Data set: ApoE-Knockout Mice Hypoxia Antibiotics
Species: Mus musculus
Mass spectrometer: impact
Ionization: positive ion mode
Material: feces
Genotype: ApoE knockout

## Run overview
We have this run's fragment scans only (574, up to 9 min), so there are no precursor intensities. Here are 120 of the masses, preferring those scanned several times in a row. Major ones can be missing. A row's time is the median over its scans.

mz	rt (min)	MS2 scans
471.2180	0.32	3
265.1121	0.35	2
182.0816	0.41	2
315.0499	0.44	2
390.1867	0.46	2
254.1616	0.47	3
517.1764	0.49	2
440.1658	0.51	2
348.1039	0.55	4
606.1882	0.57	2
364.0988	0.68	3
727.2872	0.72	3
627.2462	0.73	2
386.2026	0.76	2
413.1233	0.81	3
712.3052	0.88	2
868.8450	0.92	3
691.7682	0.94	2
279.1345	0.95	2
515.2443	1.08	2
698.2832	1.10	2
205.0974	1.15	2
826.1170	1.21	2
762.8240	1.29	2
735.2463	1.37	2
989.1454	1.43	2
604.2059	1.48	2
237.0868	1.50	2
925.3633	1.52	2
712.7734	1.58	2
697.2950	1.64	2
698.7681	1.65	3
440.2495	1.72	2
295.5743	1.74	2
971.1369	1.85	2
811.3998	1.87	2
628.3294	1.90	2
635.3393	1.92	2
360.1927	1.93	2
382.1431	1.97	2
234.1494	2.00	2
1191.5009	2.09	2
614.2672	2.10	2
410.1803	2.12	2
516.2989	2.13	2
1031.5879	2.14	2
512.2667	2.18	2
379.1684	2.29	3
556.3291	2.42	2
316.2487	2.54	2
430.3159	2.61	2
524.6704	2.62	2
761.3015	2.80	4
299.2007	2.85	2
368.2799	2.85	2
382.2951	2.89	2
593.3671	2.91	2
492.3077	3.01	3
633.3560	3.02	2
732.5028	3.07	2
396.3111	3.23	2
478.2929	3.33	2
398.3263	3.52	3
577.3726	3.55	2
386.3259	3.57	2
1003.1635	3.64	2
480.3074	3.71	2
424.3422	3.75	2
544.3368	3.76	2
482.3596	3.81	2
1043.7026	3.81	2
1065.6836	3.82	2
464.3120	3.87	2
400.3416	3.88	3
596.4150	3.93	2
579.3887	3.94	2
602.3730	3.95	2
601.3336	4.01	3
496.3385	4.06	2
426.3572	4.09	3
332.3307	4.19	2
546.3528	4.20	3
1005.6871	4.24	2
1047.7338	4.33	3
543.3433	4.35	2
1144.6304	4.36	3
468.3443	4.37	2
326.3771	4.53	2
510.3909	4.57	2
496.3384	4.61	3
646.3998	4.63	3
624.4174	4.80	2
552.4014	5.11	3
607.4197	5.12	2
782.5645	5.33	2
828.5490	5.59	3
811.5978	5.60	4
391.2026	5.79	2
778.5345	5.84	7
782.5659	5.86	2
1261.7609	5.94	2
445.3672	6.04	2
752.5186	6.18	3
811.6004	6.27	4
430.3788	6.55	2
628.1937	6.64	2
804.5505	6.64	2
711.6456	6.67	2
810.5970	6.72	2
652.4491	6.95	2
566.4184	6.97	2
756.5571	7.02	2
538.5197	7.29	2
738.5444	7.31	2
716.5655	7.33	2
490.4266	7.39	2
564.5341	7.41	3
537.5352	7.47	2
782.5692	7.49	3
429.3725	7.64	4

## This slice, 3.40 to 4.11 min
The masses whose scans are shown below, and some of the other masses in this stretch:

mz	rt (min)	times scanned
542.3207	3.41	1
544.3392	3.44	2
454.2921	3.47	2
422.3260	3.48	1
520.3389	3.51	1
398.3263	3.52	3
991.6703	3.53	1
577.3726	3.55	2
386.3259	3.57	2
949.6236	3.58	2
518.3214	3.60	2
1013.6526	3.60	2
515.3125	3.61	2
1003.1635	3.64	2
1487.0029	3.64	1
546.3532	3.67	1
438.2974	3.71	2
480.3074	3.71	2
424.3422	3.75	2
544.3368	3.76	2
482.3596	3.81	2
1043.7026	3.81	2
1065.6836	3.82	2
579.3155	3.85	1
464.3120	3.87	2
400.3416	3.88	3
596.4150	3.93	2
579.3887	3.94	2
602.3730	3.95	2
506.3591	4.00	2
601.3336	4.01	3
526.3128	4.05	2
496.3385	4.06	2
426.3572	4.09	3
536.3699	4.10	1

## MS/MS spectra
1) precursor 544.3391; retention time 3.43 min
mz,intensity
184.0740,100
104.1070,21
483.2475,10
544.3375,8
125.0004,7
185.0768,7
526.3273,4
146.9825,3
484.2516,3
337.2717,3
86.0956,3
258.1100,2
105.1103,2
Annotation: Probably LPC 20:4, C28H50NO7P, as [M+H]+.
Peak formulas, by exact mass:
- 104.1070 C5H14NO+
- 125.0004 C2H6O4P+
- 184.0740 C5H15NO4P+
- 544.3375 C28H51NO7P+ (precursor)

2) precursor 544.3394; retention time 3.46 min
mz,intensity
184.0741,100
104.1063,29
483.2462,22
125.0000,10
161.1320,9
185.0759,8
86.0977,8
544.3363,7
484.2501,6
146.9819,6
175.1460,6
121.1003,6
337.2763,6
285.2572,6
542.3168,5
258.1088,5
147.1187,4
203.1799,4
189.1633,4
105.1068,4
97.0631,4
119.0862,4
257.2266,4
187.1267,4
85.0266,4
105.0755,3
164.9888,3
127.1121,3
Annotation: A weak lead: LPC 20:4, C28H50NO7P, [M+H]+.
Peak formulas, by exact mass:
- 86.0977 C5H12N+
- 104.1063 C5H14NO+
- 121.1003 C9H13+
- 125.0000 C2H6O4P+
- 161.1320 C12H17+
- 189.1633 C14H21+
- 203.1799 C15H23+
- 258.1088 C8H21NO6P+
- 285.2572 C21H33+
- 337.2763 C21H37O3+
- 544.3363 C28H51NO7P+ (precursor)

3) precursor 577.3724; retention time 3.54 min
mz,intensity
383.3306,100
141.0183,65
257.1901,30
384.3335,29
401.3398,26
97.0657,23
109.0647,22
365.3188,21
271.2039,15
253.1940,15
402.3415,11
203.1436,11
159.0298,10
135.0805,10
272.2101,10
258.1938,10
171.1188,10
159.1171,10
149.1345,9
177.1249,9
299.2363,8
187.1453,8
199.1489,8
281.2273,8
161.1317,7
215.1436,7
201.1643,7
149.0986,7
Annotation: Likely formula C33H52O8 ([M+H]+, ion C33H53O8+).
Peak formulas, by exact mass:
- 97.0657 C6H9O+
- 109.0647 C7H9O+
- 135.0805 C9H11O+
- 141.0183 C6H5O4+
- 159.0298 C6H7O5+
- 159.1171 C12H15+
- 161.1317 C12H17+
- 199.1489 C15H19+
- 201.1643 C15H21+
- 203.1436 C14H19O+
- 215.1436 C15H19O+
- 253.1940 C19H25+
- 257.1901 C18H25O+
- 271.2039 C19H27O+
- 281.2273 C21H29+
- 299.2363 C21H31O+
- 365.3188 C27H41+
- 383.3306 C27H43O+
- 401.3398 C27H45O2+

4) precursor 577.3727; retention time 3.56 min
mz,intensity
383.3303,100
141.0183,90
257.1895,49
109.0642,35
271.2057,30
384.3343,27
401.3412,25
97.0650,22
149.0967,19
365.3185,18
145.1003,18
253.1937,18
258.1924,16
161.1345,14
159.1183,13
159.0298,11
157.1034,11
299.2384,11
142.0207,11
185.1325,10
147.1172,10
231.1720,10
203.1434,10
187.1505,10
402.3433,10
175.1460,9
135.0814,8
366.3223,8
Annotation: Likely formula C33H52O8 ([M+H]+, ion C33H53O8+).
Peak formulas, by exact mass:
- 97.0650 C6H9O+
- 109.0642 C7H9O+
- 135.0814 C9H11O+
- 141.0183 C6H5O4+
- 145.1003 C11H13+
- 147.1172 C11H15+
- 149.0967 C10H13O+
- 159.0298 C6H7O5+
- 159.1183 C12H15+
- 185.1325 C14H17+
- 203.1434 C14H19O+
- 253.1937 C19H25+
- 257.1895 C18H25O+
- 271.2057 C19H27O+
- 299.2384 C21H31O+
- 365.3185 C27H41+
- 383.3303 C27H43O+
- 401.3412 C27H45O2+

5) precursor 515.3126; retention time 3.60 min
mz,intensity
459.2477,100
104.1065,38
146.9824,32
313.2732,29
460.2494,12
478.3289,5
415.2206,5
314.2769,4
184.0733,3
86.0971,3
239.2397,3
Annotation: Neutral losses: C4H8 to 459.2477. Small ions: 104.1065 C5H14NO+. No confident formula. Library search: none.

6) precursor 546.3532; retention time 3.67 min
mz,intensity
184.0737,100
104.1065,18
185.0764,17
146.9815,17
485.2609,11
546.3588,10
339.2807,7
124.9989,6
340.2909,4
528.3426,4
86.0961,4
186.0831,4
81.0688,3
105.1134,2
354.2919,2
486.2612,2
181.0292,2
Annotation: A weak lead: LPC 20:3, C28H52NO7P, [M+H]+.
Peak formulas, by exact mass:
- 104.1065 C5H14NO+
- 124.9989 C2H6O4P+
- 184.0737 C5H15NO4P+
- 528.3426 C28H51NO6P+ loss of H2O
- 546.3588 C28H53NO7P+ (precursor)

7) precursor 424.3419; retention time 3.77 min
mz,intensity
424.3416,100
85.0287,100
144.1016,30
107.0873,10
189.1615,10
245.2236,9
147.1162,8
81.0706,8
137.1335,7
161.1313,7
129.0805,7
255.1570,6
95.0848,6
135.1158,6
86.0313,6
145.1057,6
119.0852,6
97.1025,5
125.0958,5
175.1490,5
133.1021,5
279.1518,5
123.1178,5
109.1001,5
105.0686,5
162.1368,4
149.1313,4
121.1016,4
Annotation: Lipid CAR 18:2 (C25H46NO4, [M]+); chains and positions are not fixed.
Peak formulas, by exact mass:
- 81.0706 C6H9+
- 85.0287 C4H5O2+
- 95.0848 C7H11+
- 97.1025 C7H13+
- 105.0686 C8H9+
- 109.1001 C8H13+
- 119.0852 C9H11+
- 123.1178 C9H15+
- 125.0958 C8H13O+
- 133.1021 C10H13+
- 135.1158 C10H15+
- 137.1335 C10H17+
- 144.1016 C7H14NO2+
- 147.1162 C11H15+
- 149.1313 C11H17+
- 161.1313 C12H17+
- 175.1490 C13H19+
- 255.1570 C14H23O4+
- 424.3416 C25H46NO4+ (precursor)

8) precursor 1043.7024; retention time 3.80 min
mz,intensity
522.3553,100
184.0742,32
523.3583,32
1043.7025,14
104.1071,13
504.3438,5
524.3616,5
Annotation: Composition C52H105N2O14P2+; not identified further. Much of the strong signal is not assigned to this ion.

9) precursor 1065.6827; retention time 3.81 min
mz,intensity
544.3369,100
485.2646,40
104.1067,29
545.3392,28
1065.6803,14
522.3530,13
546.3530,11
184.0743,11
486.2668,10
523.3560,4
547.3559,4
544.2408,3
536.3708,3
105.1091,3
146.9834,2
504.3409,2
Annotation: Composition C52H104N2NaO14P2+; not identified further. Much of the strong signal is not assigned to this ion.

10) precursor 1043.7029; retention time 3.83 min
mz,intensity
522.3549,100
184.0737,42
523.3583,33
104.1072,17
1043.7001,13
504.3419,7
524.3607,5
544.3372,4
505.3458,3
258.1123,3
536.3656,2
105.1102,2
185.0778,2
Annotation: Composition C52H105N2O14P2+; not identified further. Much of the strong signal is not assigned to this ion.

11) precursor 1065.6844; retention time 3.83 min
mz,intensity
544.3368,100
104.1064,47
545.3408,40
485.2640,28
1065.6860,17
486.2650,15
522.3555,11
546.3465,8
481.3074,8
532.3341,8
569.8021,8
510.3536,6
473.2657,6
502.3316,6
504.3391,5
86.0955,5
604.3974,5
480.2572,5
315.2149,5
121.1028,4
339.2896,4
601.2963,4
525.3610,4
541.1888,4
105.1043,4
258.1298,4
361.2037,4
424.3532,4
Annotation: Composition C52H104N2NaO14P2+; not identified further. Much of the strong signal is not assigned to this ion.

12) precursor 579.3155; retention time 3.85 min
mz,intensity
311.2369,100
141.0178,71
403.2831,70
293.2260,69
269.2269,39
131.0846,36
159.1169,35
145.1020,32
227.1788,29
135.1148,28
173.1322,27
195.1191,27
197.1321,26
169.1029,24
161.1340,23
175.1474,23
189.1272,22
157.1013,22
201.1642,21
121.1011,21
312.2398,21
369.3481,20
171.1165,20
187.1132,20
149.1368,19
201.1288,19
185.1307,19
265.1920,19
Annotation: Ion formula probably C31H47O10+.
Peak formulas, by exact mass:
- 121.1011 C9H13+
- 131.0846 C10H11+
- 141.0178 C6H5O4+
- 145.1020 C11H13+
- 157.1013 C12H13+
- 159.1169 C12H15+
- 161.1340 C12H17+
- 169.1029 C13H13+
- 171.1165 C13H15+
- 173.1322 C13H17+
- 175.1474 C13H19+
- 187.1132 C13H15O+
- 189.1272 C13H17O+
- 197.1321 C15H17+
- 201.1288 C14H17O+
- 201.1642 C15H21+
- 227.1788 C17H23+
- 269.2269 C20H29+
- 293.2260 C22H29+
- 311.2369 C22H31O+
- 403.2831 C25H39O4+

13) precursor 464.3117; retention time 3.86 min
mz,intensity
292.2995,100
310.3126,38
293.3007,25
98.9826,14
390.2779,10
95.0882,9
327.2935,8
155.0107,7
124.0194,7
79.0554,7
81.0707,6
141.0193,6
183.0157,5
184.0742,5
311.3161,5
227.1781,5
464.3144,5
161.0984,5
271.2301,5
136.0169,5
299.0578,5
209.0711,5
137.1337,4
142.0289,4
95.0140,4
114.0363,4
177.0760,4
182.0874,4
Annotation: Probably LPE O-18:2, C23H46NO6P, as [M+H]+.
Peak formulas, by exact mass:
- 79.0554 C6H7+
- 81.0707 C6H9+
- 95.0140 C5H3O2+
- 137.1337 C10H17+
- 155.0107 C3H8O5P+
- 227.1781 C17H23+
- 292.2995 C20H38N+
- 310.3126 C20H40NO+
- 390.2779 C20H41NO4P+ loss of C3H6O2
- 464.3144 C23H47NO6P+ (precursor)

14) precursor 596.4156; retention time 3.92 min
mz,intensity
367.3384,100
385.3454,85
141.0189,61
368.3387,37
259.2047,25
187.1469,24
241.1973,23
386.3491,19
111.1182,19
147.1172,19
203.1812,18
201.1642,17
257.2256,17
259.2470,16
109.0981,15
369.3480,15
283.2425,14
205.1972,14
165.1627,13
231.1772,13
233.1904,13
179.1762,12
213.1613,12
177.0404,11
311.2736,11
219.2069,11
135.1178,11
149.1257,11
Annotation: Likely formula C33H54O8 ([M+NH4]+, ion C33H58NO8+). Likely class: Steroids and steroid derivatives.
Peak formulas, by exact mass:
- 111.1182 C8H15+
- 135.1178 C10H15+
- 141.0189 C6H5O4+
- 147.1172 C11H15+
- 165.1627 C12H21+
- 177.0404 C6H9O6+
- 187.1469 C14H19+
- 201.1642 C15H21+
- 203.1812 C15H23+
- 205.1972 C15H25+
- 233.1904 C16H25O+
- 241.1973 C18H25+
- 257.2256 C19H29+
- 259.2047 C18H27O+
- 283.2425 C21H31+
- 311.2736 C23H35+
- 367.3384 C27H43+
- 385.3454 C27H45O+

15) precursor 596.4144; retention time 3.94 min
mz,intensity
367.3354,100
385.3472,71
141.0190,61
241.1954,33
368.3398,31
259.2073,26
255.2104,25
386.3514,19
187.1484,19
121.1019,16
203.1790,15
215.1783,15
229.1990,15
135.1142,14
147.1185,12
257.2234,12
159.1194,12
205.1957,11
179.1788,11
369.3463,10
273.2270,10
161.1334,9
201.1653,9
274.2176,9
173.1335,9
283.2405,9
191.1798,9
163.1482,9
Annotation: Likely formula C33H54O8 ([M+NH4]+, ion C33H58NO8+).
Peak formulas, by exact mass:
- 121.1019 C9H13+
- 141.0190 C6H5O4+
- 147.1185 C11H15+
- 161.1334 C12H17+
- 163.1482 C12H19+
- 173.1335 C13H17+
- 179.1788 C13H23+
- 187.1484 C14H19+
- 191.1798 C14H23+
- 201.1653 C15H21+
- 203.1790 C15H23+
- 205.1957 C15H25+
- 215.1783 C16H23+
- 241.1954 C18H25+
- 255.2104 C19H27+
- 259.2073 C18H27O+
- 274.2176 C18H28NO+
- 283.2405 C21H31+
- 367.3354 C27H43+
- 385.3472 C27H45O+

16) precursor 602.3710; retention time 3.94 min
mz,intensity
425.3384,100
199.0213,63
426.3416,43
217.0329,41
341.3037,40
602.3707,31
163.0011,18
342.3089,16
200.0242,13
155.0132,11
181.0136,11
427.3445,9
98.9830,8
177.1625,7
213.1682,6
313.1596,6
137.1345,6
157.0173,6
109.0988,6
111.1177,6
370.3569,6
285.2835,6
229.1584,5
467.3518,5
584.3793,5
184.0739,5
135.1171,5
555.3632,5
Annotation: Ion formula probably C33H54NaO8+. What was isolated is the M+1 isotope of that ion.

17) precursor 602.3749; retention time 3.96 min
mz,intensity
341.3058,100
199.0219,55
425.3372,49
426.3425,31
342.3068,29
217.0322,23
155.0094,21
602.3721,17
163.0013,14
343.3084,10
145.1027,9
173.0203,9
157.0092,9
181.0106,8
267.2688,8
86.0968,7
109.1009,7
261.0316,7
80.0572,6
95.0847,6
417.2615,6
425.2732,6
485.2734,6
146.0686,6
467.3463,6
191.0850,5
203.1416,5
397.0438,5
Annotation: Ion formula probably C33H54NaO8+. What was isolated is the M+1 isotope of that ion.

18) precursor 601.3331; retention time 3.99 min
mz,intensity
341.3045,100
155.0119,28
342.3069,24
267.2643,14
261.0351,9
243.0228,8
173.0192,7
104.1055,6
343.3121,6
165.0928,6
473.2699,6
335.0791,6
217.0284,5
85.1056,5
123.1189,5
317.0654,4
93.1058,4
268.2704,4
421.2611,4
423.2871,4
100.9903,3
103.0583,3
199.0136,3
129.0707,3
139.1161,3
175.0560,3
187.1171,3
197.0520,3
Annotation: Probably LPI 18:0, C27H53O12P, as [M+H]+.
Peak formulas, by exact mass:
- 341.3045 C21H41O3+
- 473.2699 C24H42O7P+

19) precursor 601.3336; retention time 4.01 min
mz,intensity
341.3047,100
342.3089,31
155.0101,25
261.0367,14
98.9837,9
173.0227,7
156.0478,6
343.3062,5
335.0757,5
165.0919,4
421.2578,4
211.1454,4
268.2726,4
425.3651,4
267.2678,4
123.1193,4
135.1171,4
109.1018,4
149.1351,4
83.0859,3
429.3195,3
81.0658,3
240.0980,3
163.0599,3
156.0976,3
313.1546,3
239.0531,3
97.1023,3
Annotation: Probably LPI 18:0, C27H53O12P, as [M+H]+.
Peak formulas, by exact mass:
- 98.9837 H4O4P+
- 155.0101 C3H8O5P+
- 165.0919 C10H13O2+
- 261.0367 C6H14O9P+
- 335.0757 C9H20O11P+
- 341.3047 C21H41O3+
- 421.2578 C24H37O6+

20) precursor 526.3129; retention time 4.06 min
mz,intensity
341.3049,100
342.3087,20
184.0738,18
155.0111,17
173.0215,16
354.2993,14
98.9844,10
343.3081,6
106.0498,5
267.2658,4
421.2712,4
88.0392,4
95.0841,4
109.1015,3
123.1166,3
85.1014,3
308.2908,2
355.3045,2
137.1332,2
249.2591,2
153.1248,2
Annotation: A weak lead: LPS 18:0, C24H48NO9P, [M+H]+.
Peak formulas, by exact mass:
- 98.9844 H4O4P+
- 106.0498 C3H8NO3+
- 155.0111 C3H8O5P+
- 173.0215 C3H10O6P+
- 184.0738 C5H15NO4P+
- 341.3049 C21H41O3+
- 354.2993 C21H40NO3+
- 421.2712 C21H42O6P+

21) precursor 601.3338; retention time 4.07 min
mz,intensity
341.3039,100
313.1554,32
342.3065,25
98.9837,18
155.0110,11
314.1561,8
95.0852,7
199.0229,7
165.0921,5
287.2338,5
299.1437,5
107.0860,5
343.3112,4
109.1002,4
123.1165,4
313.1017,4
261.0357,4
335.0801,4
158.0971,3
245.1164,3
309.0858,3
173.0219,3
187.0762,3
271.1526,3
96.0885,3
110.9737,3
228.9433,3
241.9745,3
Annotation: Probably LPI 18:0, C27H53O12P, as [M+H]+.
Peak formulas, by exact mass:
- 95.0852 C7H11+
- 98.9837 H4O4P+
- 107.0860 C8H11+
- 109.1002 C8H13+
- 155.0110 C3H8O5P+
- 165.0921 C10H13O2+
- 199.0229 C8H7O6+
- 313.1554 C16H26O4P+
- 341.3039 C21H41O3+

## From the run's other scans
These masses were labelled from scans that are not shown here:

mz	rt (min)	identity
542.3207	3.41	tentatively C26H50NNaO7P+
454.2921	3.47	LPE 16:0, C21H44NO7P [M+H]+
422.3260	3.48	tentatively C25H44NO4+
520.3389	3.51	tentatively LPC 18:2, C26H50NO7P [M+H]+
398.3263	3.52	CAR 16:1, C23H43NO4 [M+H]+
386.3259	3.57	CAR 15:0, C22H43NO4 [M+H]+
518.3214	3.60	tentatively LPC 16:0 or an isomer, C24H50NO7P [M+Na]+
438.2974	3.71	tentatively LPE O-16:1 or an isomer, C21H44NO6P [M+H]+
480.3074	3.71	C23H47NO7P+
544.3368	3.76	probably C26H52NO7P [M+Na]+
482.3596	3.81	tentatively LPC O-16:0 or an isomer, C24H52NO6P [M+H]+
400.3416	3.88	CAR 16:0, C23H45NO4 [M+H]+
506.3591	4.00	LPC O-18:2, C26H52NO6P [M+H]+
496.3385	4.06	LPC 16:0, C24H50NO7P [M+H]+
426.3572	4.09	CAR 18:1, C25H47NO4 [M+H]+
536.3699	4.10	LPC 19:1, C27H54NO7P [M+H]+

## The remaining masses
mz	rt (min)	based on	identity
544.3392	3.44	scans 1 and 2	likely LPC 20:4, C28H50NO7P [M+H]+
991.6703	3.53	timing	probably [2M+H]+ of the molecule that gives 518.3214 (tentatively LPC 16:0 or an isomer)
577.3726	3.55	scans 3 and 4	probably C33H52O8 [M+H]+
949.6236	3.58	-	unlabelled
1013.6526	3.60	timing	probably [2M+Na]+ of the molecule that gives 518.3214 (tentatively LPC 16:0 or an isomer)
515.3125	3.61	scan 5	unlabelled
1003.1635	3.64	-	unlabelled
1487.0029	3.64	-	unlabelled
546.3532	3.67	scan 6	tentatively LPC 20:3, C28H52NO7P [M+H]+
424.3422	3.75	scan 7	CAR 18:2, C25H46NO4 [M]+
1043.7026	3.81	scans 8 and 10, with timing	probably [2M+H]+ of the molecule that gives 544.3368 (C26H52NO7P)
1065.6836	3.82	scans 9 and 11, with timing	probably [2M+Na]+ of the molecule that gives 544.3368 (C26H52NO7P)
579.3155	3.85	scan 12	tentatively C31H47O10+
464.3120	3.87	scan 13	likely LPE O-18:2, C23H46NO6P [M+H]+
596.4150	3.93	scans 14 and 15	probably C33H54O8 [M+NH4]+
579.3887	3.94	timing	probably [M+H]+ of the molecule that gives 596.4150 (C33H54O8)
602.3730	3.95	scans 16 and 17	perhaps an isotope peak of C33H54NaO8+
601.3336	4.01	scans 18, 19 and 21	likely LPI 18:0, C27H53O12P [M+H]+
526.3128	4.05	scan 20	tentatively LPS 18:0, C24H48NO9P [M+H]+

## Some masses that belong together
- At 3.60 min, 3 masses probably come from one molecule, tentatively LPC 16:0 or an isomer (C24H50NO7P): 518.3214 [M+Na]+, 991.6703 [2M+H]+ and 1013.6526 [2M+Na]+.
- At 3.76 min, 3 masses probably come from one molecule, C26H52NO7P: 544.3368 [M+Na]+, 1043.7026 [2M+H]+ and 1065.6836 [2M+Na]+.
- At 3.93 min, 2 masses probably come from one molecule, C33H54O8: 596.4150 [M+NH4]+ and 579.3887 [M+H]+.